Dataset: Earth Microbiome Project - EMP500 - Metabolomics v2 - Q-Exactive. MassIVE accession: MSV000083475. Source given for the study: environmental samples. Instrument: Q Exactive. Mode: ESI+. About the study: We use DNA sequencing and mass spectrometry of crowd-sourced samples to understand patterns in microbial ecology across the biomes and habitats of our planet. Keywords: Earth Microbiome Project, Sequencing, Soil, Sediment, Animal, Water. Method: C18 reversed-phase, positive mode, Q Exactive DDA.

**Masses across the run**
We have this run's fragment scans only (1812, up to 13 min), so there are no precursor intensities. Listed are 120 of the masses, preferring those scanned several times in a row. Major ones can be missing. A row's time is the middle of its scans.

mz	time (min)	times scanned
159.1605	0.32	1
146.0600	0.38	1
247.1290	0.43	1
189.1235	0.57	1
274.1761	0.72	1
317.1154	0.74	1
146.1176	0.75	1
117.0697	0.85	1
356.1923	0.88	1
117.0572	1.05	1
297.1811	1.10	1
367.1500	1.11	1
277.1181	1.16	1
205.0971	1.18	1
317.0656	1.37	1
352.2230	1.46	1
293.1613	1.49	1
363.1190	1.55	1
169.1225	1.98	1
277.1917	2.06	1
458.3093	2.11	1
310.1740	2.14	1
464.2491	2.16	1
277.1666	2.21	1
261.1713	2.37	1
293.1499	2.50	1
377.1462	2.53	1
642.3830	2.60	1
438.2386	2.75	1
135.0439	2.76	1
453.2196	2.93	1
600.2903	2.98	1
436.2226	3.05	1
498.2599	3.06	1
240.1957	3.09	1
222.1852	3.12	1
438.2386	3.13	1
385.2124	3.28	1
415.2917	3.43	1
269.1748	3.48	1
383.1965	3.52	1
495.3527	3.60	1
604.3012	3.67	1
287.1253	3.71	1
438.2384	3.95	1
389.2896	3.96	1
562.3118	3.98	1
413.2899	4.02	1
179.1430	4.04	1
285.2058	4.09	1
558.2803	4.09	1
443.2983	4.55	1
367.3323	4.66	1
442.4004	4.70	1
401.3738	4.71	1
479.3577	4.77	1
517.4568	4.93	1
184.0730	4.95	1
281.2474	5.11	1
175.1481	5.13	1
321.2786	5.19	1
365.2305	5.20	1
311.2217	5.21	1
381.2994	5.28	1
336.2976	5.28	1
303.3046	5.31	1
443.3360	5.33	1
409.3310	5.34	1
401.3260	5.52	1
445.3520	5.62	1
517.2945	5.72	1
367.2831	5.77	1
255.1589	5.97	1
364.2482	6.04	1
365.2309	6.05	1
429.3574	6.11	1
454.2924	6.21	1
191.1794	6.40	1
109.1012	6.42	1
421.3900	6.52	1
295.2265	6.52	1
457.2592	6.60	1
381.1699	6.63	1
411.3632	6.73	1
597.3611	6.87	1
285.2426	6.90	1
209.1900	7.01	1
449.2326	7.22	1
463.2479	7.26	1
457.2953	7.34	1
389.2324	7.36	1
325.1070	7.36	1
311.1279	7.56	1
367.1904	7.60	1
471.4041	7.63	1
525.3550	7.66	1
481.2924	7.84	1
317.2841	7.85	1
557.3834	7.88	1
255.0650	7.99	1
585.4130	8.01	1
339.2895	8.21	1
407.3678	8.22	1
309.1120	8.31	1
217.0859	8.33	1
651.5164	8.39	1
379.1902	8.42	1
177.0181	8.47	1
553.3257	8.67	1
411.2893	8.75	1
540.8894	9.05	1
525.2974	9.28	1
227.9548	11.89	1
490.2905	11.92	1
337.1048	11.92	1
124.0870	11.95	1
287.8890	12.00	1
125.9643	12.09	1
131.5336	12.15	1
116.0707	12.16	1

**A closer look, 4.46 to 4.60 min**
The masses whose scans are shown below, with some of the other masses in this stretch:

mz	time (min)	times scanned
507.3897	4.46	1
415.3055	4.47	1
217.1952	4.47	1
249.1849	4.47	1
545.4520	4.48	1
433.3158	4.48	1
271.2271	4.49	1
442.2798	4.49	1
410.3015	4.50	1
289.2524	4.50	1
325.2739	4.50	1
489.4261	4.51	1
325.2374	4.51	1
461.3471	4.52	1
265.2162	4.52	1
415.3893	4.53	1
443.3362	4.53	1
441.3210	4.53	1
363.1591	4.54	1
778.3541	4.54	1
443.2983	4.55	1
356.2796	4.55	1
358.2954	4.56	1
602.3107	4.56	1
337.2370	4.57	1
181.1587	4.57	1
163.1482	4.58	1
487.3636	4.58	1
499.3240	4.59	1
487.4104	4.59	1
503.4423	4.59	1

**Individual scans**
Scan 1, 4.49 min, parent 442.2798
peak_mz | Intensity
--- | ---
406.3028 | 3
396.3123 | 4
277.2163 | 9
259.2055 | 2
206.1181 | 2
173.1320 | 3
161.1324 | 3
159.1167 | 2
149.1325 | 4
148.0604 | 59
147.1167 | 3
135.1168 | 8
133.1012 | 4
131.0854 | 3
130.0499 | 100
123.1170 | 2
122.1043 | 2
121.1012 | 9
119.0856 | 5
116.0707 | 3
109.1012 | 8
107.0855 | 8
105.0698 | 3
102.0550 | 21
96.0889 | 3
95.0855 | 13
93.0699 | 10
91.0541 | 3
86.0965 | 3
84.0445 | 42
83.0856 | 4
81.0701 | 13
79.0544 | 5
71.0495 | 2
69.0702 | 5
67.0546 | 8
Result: C23H40NO7+; most likely C23H39NO7 as [M+H]+. No structure assigned. Class: Carboxylic acids and derivatives.
Peaks:
67.0546 C5H7+
69.0702 C5H9+
79.0544 C6H7+
81.0701 C6H9+
84.0445 C4H6NO+
93.0699 C7H9+
95.0855 C7H11+
102.0550 C4H8NO2+
107.0855 C8H11+
109.1012 C8H13+
119.0856 C9H11+
130.0499 C5H8NO3+
148.0604 C5H10NO4+
277.2163 C18H29O2+

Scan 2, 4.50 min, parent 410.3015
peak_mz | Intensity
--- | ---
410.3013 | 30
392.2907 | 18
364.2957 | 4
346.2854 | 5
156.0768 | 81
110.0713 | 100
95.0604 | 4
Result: Level 3: related to the [M+H]+ ion of C14:0 N-Acyl Histidine, CCCCCCCCCCCCCC(=O)NC(Cc1c[nH]cn1)C(=O)O, with +C2H4O (+44.0262 Da). Likely C22H39N3O4, observed as [M+H]+.
Peaks:
95.0604 C5H7N2+
110.0713 C5H8N3+
156.0768 C6H10N3O2+
364.2957 C21H38N3O2+ loss of CH2O2
392.2907 C22H38N3O3+ loss of H2O
410.3013 C22H40N3O4+ (precursor)

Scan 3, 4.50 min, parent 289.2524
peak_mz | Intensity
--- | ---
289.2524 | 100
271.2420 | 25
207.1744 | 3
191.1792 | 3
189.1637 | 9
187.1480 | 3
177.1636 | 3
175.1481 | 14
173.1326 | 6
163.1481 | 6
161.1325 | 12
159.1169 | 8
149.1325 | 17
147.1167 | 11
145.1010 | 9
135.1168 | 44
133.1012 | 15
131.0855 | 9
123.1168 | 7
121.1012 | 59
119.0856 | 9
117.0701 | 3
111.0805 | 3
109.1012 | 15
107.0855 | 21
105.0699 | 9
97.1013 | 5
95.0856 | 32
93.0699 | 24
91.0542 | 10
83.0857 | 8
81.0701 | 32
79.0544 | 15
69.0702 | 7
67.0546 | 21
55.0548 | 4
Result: C20H33O+; most likely C20H34O2 as [M+H-H2O]+. No structure assigned.
Peaks:
55.0548 C4H7+
67.0546 C5H7+
69.0702 C5H9+
79.0544 C6H7+
81.0701 C6H9+
83.0857 C6H11+
91.0542 C7H7+
93.0699 C7H9+
95.0856 C7H11+
97.1013 C7H13+
105.0699 C8H9+
107.0855 C8H11+
109.1012 C8H13+
111.0805 C7H11O+
117.0701 C9H9+
119.0856 C9H11+
131.0855 C10H11+
145.1010 C11H13+
147.1167 C11H15+
149.1325 C11H17+
159.1169 C12H15+
161.1325 C12H17+
163.1481 C12H19+
173.1326 C13H17+
175.1481 C13H19+
177.1636 C13H21+
187.1480 C14H19+
189.1637 C14H21+
191.1792 C14H23+ loss of C6H10O
207.1744 C14H23O+ loss of C6H10
271.2420 C20H31+ loss of H2O
289.2524 C20H33O+ (precursor)

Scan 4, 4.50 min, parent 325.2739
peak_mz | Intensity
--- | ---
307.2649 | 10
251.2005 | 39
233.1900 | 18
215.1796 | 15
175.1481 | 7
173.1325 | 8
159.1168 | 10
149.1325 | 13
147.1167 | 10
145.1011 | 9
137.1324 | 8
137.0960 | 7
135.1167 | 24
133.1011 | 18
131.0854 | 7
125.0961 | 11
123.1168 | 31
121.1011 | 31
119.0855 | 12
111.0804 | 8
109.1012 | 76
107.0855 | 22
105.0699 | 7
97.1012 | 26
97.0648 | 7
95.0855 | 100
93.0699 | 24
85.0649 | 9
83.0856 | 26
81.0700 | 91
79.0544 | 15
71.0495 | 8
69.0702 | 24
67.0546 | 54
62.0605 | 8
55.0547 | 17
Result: Composition C20H37O3+; not identified further.
Peaks:
55.0547 C4H7+
67.0546 C5H7+
69.0702 C5H9+
71.0495 C4H7O+
79.0544 C6H7+
81.0700 C6H9+
83.0856 C6H11+
85.0649 C5H9O+
93.0699 C7H9+
95.0855 C7H11+
97.0648 C6H9O+
97.1012 C7H13+
105.0699 C8H9+
107.0855 C8H11+
109.1012 C8H13+
111.0804 C7H11O+
119.0855 C9H11+
125.0961 C8H13O+
131.0854 C10H11+
137.0960 C9H13O+
137.1324 C10H17+
145.1011 C11H13+
147.1167 C11H15+
149.1325 C11H17+
159.1168 C12H15+
173.1325 C13H17+
175.1481 C13H19+
251.2005 C16H27O2+ loss of C4H10O

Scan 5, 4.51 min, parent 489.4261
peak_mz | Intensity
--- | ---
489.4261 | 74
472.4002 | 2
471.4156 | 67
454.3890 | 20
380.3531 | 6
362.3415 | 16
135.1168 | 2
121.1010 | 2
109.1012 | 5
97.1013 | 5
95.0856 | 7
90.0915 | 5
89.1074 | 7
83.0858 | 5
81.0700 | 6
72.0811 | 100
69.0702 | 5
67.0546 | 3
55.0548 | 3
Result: C27H57N2O5+; most likely C27H56N2O5 as [M+H]+. No structure assigned. Class: Fatty Acyls.
Peaks:
69.0702 C5H9+
72.0811 C4H10N+
81.0700 C6H9+
83.0858 C6H11+
89.1074 C4H13N2+
90.0915 C4H12NO+
95.0856 C7H11+
97.1013 C7H13+
109.1012 C8H13+
362.3415 C24H44NO+
380.3531 C24H46NO2+
454.3890 C27H52NO4+ loss of H2O + NH3
471.4156 C27H55N2O4+ loss of H2O
489.4261 C27H57N2O5+ (precursor)
Possible structures for C27H56N2O5 [M+H]+ (probability):
0.11 NCCCCNC(=O)CCCCCCCCCCCCCCCCCC(O)COCC(O)CO (in silico)
0.03 NCCCCNC(=O)CC(O)CCCCCCCCCCCCCCCCCOCC(O)CO (in silico)
0.86 something else

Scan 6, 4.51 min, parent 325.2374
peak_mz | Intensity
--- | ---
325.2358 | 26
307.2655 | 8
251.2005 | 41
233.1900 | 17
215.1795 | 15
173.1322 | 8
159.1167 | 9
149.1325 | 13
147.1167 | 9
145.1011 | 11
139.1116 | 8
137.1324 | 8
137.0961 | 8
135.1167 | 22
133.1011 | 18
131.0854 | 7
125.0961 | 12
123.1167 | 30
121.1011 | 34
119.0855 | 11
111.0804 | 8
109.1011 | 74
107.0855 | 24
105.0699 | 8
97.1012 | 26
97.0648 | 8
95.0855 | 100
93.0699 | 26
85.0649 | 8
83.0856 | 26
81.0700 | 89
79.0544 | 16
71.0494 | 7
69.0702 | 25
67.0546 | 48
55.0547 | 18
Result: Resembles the [M+H-H2O]+ spectrum of FA 18:1;O2 (m/z 297.2424); the precursor differs by +CO. Ion formula C19H33O4+. The scaffold is a hypothesis.
Peaks:
55.0547 C4H7+
67.0546 C5H7+
69.0702 C5H9+
71.0494 C4H7O+
79.0544 C6H7+
81.0700 C6H9+
83.0856 C6H11+
85.0649 C5H9O+
93.0699 C7H9+
95.0855 C7H11+
97.0648 C6H9O+
97.1012 C7H13+
105.0699 C8H9+
107.0855 C8H11+
109.1011 C8H13+
111.0804 C7H11O+
119.0855 C9H11+
125.0961 C8H13O+
131.0854 C10H11+
137.0961 C9H13O+
137.1324 C10H17+
139.1116 C9H15O+
145.1011 C11H13+
147.1167 C11H15+
149.1325 C11H17+
159.1167 C12H15+
173.1322 C13H17+
325.2358 C19H33O4+ (precursor)

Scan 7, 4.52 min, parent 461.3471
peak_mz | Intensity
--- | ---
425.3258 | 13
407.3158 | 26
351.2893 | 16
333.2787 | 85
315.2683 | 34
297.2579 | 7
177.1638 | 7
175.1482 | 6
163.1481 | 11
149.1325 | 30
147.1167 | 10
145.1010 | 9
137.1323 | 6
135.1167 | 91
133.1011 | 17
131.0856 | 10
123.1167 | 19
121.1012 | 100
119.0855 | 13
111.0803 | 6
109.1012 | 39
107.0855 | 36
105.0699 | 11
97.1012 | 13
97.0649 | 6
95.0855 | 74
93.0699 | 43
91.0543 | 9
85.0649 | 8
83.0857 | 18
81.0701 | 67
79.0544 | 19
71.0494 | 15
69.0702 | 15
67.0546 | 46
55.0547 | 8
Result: C25H49O7+; most likely C25H48O7 as [M+H]+. No structure assigned.
Peaks:
55.0547 C4H7+
67.0546 C5H7+
69.0702 C5H9+
71.0494 C4H7O+
79.0544 C6H7+
81.0701 C6H9+
83.0857 C6H11+
85.0649 C5H9O+
91.0543 C7H7+
93.0699 C7H9+
95.0855 C7H11+
97.0649 C6H9O+
97.1012 C7H13+
105.0699 C8H9+
107.0855 C8H11+
109.1012 C8H13+
111.0803 C7H11O+
119.0855 C9H11+
131.0856 C10H11+
137.1323 C10H17+
145.1010 C11H13+
147.1167 C11H15+
149.1325 C11H17+
163.1481 C12H19+
175.1482 C13H19+
177.1638 C13H21+
297.2579 C22H33+
315.2683 C22H35O+
333.2787 C22H37O2+
351.2893 C22H39O3+
407.3158 C25H43O4+ loss of 3 H2O
425.3258 C25H45O5+ loss of 2 H2O

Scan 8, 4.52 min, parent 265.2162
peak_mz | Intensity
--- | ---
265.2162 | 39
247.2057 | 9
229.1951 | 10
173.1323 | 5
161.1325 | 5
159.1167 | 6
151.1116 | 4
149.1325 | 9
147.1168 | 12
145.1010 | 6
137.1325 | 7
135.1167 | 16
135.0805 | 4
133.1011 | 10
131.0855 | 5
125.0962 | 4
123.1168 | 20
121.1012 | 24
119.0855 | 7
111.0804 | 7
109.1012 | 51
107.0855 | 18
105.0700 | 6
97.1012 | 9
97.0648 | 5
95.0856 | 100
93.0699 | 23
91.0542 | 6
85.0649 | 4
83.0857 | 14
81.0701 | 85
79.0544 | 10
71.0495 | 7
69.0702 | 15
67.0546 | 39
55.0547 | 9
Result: Composition C17H29O2+; not identified further.
Peaks:
55.0547 C4H7+
67.0546 C5H7+
69.0702 C5H9+
71.0495 C4H7O+
79.0544 C6H7+
81.0701 C6H9+
83.0857 C6H11+
91.0542 C7H7+
93.0699 C7H9+
95.0856 C7H11+
97.0648 C6H9O+
97.1012 C7H13+
105.0700 C8H9+
107.0855 C8H11+
109.1012 C8H13+
111.0804 C7H11O+
119.0855 C9H11+
125.0962 C8H13O+
131.0855 C10H11+
137.1325 C10H17+
145.1010 C11H13+
147.1168 C11H15+
149.1325 C11H17+
161.1325 C12H17+
229.1951 C17H25+ loss of 2 H2O
247.2057 C17H27O+ loss of H2O
265.2162 C17H29O2+ (precursor)

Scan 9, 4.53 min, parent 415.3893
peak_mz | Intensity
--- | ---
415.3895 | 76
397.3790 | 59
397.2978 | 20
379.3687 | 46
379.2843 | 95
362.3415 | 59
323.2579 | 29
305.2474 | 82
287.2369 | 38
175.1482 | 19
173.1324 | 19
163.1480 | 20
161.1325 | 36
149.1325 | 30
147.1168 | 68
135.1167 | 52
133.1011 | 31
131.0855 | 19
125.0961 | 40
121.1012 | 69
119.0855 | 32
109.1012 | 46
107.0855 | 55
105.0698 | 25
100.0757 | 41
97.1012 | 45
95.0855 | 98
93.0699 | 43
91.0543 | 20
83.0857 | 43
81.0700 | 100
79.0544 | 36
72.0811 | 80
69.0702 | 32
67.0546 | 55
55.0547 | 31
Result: Precursor loses H2O to 397.3790, 2 H2O to 379.3687. Fragments with one fitting formula: 173.1324 C13H17+, 163.1480 C12H19+, 161.1325 C12H17+, 149.1325 C11H17+, 147.1168 C11H15+, 131.0855 C10H11+, 125.0961 C8H13O+, 119.0855 C9H11+, 109.1012 C8H13+, 107.0855 C8H11+, 105.0698 C8H9+, 100.0757 C5H10NO+, 97.1012 C7H13+, 95.0855 C7H11+, 93.0699 C7H9+, 91.0543 C7H7+, 83.0857 C6H11+, 81.0700 C6H9+, 79.0544 C6H7+, 72.0811 C4H10N+, 69.0702 C5H9+, 67.0546 C5H7+, 55.0547 C4H7+. Commonly read as 91.0543 (benzyl or tropylium), though other structures fit.

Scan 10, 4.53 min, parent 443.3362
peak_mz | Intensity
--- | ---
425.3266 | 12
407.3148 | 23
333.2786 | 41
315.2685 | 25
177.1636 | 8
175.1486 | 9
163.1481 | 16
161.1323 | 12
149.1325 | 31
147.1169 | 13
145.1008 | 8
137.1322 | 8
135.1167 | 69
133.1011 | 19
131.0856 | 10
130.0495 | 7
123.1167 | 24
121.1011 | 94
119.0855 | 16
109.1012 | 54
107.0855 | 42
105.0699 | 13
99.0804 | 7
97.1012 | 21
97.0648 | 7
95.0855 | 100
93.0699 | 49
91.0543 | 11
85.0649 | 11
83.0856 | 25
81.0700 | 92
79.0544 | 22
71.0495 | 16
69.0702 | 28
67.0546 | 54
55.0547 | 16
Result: Appears at about the same time as scan 7, and the two masses fit one molecule, C25H48O7, as [M+H]+ there and [M+H-H2O]+ here. So this ion is probably C25H47O6+.
Peaks:
79.0544 C6H7+
81.0700 C6H9+
83.0856 C6H11+
91.0543 C7H7+
93.0699 C7H9+
95.0855 C7H11+
97.0648 C6H9O+
97.1012 C7H13+
99.0804 C6H11O+
105.0699 C8H9+
107.0855 C8H11+
109.1012 C8H13+
119.0855 C9H11+
131.0856 C10H11+
137.1322 C10H17+
147.1169 C11H15+
149.1325 C11H17+
161.1323 C12H17+
163.1481 C12H19+
175.1486 C13H19+
177.1636 C13H21+
333.2786 C22H37O2+
425.3266 C25H45O5+ loss of H2O

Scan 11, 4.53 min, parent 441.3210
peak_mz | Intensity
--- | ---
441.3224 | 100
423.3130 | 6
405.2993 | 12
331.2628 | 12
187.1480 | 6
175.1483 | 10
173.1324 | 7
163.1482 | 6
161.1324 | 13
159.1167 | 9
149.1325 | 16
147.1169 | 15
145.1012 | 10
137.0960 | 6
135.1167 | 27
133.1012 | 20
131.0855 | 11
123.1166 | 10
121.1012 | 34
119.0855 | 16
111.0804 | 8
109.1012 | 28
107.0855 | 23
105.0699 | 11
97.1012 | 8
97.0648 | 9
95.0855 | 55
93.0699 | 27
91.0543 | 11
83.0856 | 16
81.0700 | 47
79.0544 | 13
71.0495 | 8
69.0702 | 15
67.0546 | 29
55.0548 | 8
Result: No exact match. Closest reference: MG 18:3 ([M+H]+ 353.2686), shifted by +88.0524 (+C4H8O2). Formula C25H44O6, [M+H]+.
Peaks:
55.0548 C4H7+
67.0546 C5H7+
69.0702 C5H9+
71.0495 C4H7O+
79.0544 C6H7+
81.0700 C6H9+
83.0856 C6H11+
91.0543 C7H7+
93.0699 C7H9+
95.0855 C7H11+
97.1012 C7H13+
105.0699 C8H9+
107.0855 C8H11+
109.1012 C8H13+
111.0804 C7H11O+
119.0855 C9H11+
131.0855 C10H11+
145.1012 C11H13+
147.1169 C11H15+
149.1325 C11H17+
159.1167 C12H15+
161.1324 C12H17+
163.1482 C12H19+
173.1324 C13H17+
175.1483 C13H19+
187.1480 C14H19+
331.2628 C22H35O2+
441.3224 C25H45O6+ (precursor)

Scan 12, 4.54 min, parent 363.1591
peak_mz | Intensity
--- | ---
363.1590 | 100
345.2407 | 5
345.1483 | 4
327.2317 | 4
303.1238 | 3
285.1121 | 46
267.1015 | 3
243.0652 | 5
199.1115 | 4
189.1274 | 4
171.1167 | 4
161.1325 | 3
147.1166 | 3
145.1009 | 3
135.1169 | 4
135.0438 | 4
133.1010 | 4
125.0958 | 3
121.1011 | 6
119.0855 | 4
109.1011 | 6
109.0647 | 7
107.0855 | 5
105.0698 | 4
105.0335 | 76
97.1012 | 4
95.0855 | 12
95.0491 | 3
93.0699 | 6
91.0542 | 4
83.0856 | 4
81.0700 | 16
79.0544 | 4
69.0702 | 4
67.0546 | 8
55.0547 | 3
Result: Composition C23H23O4+; not identified further. Class: Benzene and substituted derivatives.
Peaks:
55.0547 C4H7+
67.0546 C5H7+
69.0702 C5H9+
79.0544 C6H7+
81.0700 C6H9+
83.0856 C6H11+
91.0542 C7H7+
93.0699 C7H9+
95.0855 C7H11+
97.1012 C7H13+
105.0335 C7H5O+
105.0698 C8H9+
107.0855 C8H11+
109.0647 C7H9O+
109.1011 C8H13+
119.0855 C9H11+
125.0958 C8H13O+
135.0438 C8H7O2+
147.1166 C11H15+
161.1325 C12H17+
171.1167 C13H15+
189.1274 C13H17O+
199.1115 C14H15O+
243.0652 C14H11O4+
267.1015 C17H15O3+ loss of C6H8O
285.1121 C17H17O4+ loss of C6H6
345.1483 C23H21O3+ loss of H2O
363.1590 C23H23O4+ (precursor)

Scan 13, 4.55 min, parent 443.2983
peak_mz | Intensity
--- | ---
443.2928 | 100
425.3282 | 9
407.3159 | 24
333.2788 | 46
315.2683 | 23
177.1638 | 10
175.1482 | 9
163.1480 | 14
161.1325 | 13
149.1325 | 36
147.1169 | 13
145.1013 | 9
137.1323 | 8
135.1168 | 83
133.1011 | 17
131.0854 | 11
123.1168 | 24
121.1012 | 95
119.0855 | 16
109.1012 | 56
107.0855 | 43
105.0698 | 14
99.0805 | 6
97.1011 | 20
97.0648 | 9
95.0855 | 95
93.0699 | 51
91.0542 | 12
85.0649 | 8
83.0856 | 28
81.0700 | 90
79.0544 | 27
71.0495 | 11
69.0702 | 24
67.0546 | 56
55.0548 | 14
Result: Tentative formulas, best first: C28H43O2S+ 0.21; C22H44NaO7+ 0.15. Fragments with one fitting formula: 163.1480 C12H19+, 161.1325 C12H17+, 149.1325 C11H17+, 147.1169 C11H15+, 145.1013 C11H13+, 137.1323 C10H17+, 131.0854 C10H11+, 119.0855 C9H11+, 109.1012 C8H13+, 107.0855 C8H11+, 105.0698 C8H9+, 99.0805 C6H11O+, 97.1011 C7H13+, 97.0648 C6H9O+, 95.0855 C7H11+, 93.0699 C7H9+, 91.0542 C7H7+, 85.0649 C5H9O+, 83.0856 C6H11+, 81.0700 C6H9+, 79.0544 C6H7+, 71.0495 C4H7O+, 69.0702 C5H9+, 67.0546 C5H7+.

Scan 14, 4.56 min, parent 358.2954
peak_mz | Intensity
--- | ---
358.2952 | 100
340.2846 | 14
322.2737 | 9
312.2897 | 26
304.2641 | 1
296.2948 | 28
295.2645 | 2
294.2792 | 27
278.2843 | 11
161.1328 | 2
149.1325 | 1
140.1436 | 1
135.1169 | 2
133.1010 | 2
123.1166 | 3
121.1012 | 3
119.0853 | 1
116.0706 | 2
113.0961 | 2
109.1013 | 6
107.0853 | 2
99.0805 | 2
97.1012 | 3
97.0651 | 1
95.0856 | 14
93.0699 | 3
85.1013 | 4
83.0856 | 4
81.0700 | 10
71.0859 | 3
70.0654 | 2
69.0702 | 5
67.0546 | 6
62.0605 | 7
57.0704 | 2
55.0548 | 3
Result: Ion formula probably C20H40NO4+. May be an in-source fragment.
Peaks:
55.0548 C4H7+
57.0704 C4H9+
62.0605 C2H8NO+
67.0546 C5H7+
69.0702 C5H9+
70.0654 C4H8N+
71.0859 C5H11+
81.0700 C6H9+
83.0856 C6H11+
85.1013 C6H13+
93.0699 C7H9+
95.0856 C7H11+
97.0651 C6H9O+
97.1012 C7H13+
99.0805 C6H11O+
107.0853 C8H11+
109.1013 C8H13+
113.0961 C7H13O+
116.0706 C5H10NO2+
140.1436 C9H18N+
161.1328 C12H17+
278.2843 C19H36N+ loss of CH4O4
294.2792 C19H36NO+ loss of CH2O2 + H2O
296.2948 C19H38NO+ loss of CH2O3
304.2641 C20H34NO+ loss of 3 H2O
312.2897 C19H38NO2+ loss of CH2O2
322.2737 C20H36NO2+ loss of 2 H2O
340.2846 C20H38NO3+ loss of H2O
358.2952 C20H40NO4+ (precursor)

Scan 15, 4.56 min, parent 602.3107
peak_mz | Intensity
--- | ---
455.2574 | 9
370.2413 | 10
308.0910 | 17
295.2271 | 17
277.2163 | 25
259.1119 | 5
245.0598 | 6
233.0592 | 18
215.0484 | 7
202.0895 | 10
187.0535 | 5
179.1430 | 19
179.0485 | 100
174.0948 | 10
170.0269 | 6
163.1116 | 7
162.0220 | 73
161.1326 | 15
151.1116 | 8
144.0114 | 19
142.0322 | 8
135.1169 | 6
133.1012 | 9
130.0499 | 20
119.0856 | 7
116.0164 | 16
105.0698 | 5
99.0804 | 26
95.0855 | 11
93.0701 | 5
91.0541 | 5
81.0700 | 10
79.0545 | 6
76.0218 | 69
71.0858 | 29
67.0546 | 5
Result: C28H48N3O9S+; most likely C28H47N3O9S as [M+H]+. No structure assigned. Class: Carboxylic acids and derivatives.
Peaks:
67.0546 C5H7+
71.0858 C5H11+
76.0218 C2H6NS+
79.0545 C6H7+
81.0700 C6H9+
91.0541 C7H7+
93.0701 C7H9+
95.0855 C7H11+
99.0804 C6H11O+
105.0698 C8H9+
116.0164 C4H6NOS+
119.0856 C9H11+
130.0499 C5H8NO3+
142.0322 C6H8NOS+
144.0114 C5H6NO2S+
151.1116 C10H15O+
161.1326 C12H17+
162.0220 C5H8NO3S+
163.1116 C11H15O+
170.0269 C7H8NO2S+
174.0948 C8H16NOS+
179.1430 C12H19O+
202.0895 C9H16NO2S+
277.2163 C18H29O2+
295.2271 C18H31O3+
370.2413 C20H36NO3S+
455.2574 C23H39N2O5S+

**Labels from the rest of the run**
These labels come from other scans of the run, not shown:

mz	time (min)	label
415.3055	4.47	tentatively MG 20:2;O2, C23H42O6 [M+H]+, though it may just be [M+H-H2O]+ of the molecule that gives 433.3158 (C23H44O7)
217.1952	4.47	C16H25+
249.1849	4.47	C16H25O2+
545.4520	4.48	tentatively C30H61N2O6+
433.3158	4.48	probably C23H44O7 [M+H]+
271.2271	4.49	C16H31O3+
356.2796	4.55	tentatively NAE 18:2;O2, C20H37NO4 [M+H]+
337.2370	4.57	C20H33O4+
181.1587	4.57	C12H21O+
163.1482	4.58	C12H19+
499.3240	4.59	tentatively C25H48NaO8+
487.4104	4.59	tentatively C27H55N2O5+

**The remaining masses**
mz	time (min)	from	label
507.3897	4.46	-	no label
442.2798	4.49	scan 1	probably C23H39NO7 [M+H]+
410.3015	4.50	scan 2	probably C22H39N3O4 [M+H]+
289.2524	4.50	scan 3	probably C20H34O2 [M+H-H2O]+
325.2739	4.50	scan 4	C20H37O3+
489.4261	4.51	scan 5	probably C27H56N2O5 [M+H]+
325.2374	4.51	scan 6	C19H33O4+
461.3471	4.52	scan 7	probably C25H48O7 [M+H]+, in a PEG-type series, so probably a contaminant
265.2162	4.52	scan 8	C17H29O2+
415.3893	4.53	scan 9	no label
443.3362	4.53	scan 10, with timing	probably [M+H-H2O]+ of the molecule that gives 461.3471 (C25H48O7), in a PEG-type series, so probably a contaminant
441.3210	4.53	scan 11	probably C25H44O6 [M+H]+
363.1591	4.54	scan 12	C23H23O4+
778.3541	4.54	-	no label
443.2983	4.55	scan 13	no label
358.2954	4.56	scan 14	tentatively C20H40NO4+
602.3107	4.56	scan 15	probably C28H47N3O9S [M+H]+
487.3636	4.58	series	likely a PEG-type polymer or detergent, one of a series 44.026 Da apart in neutral mass
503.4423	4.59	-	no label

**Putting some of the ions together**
- At 4.52 min, 2 masses probably come from one molecule, C25H48O7, in a PEG-type series, so probably a contaminant: 461.3471 [M+H]+ and 443.3362 [M+H-H2O]+.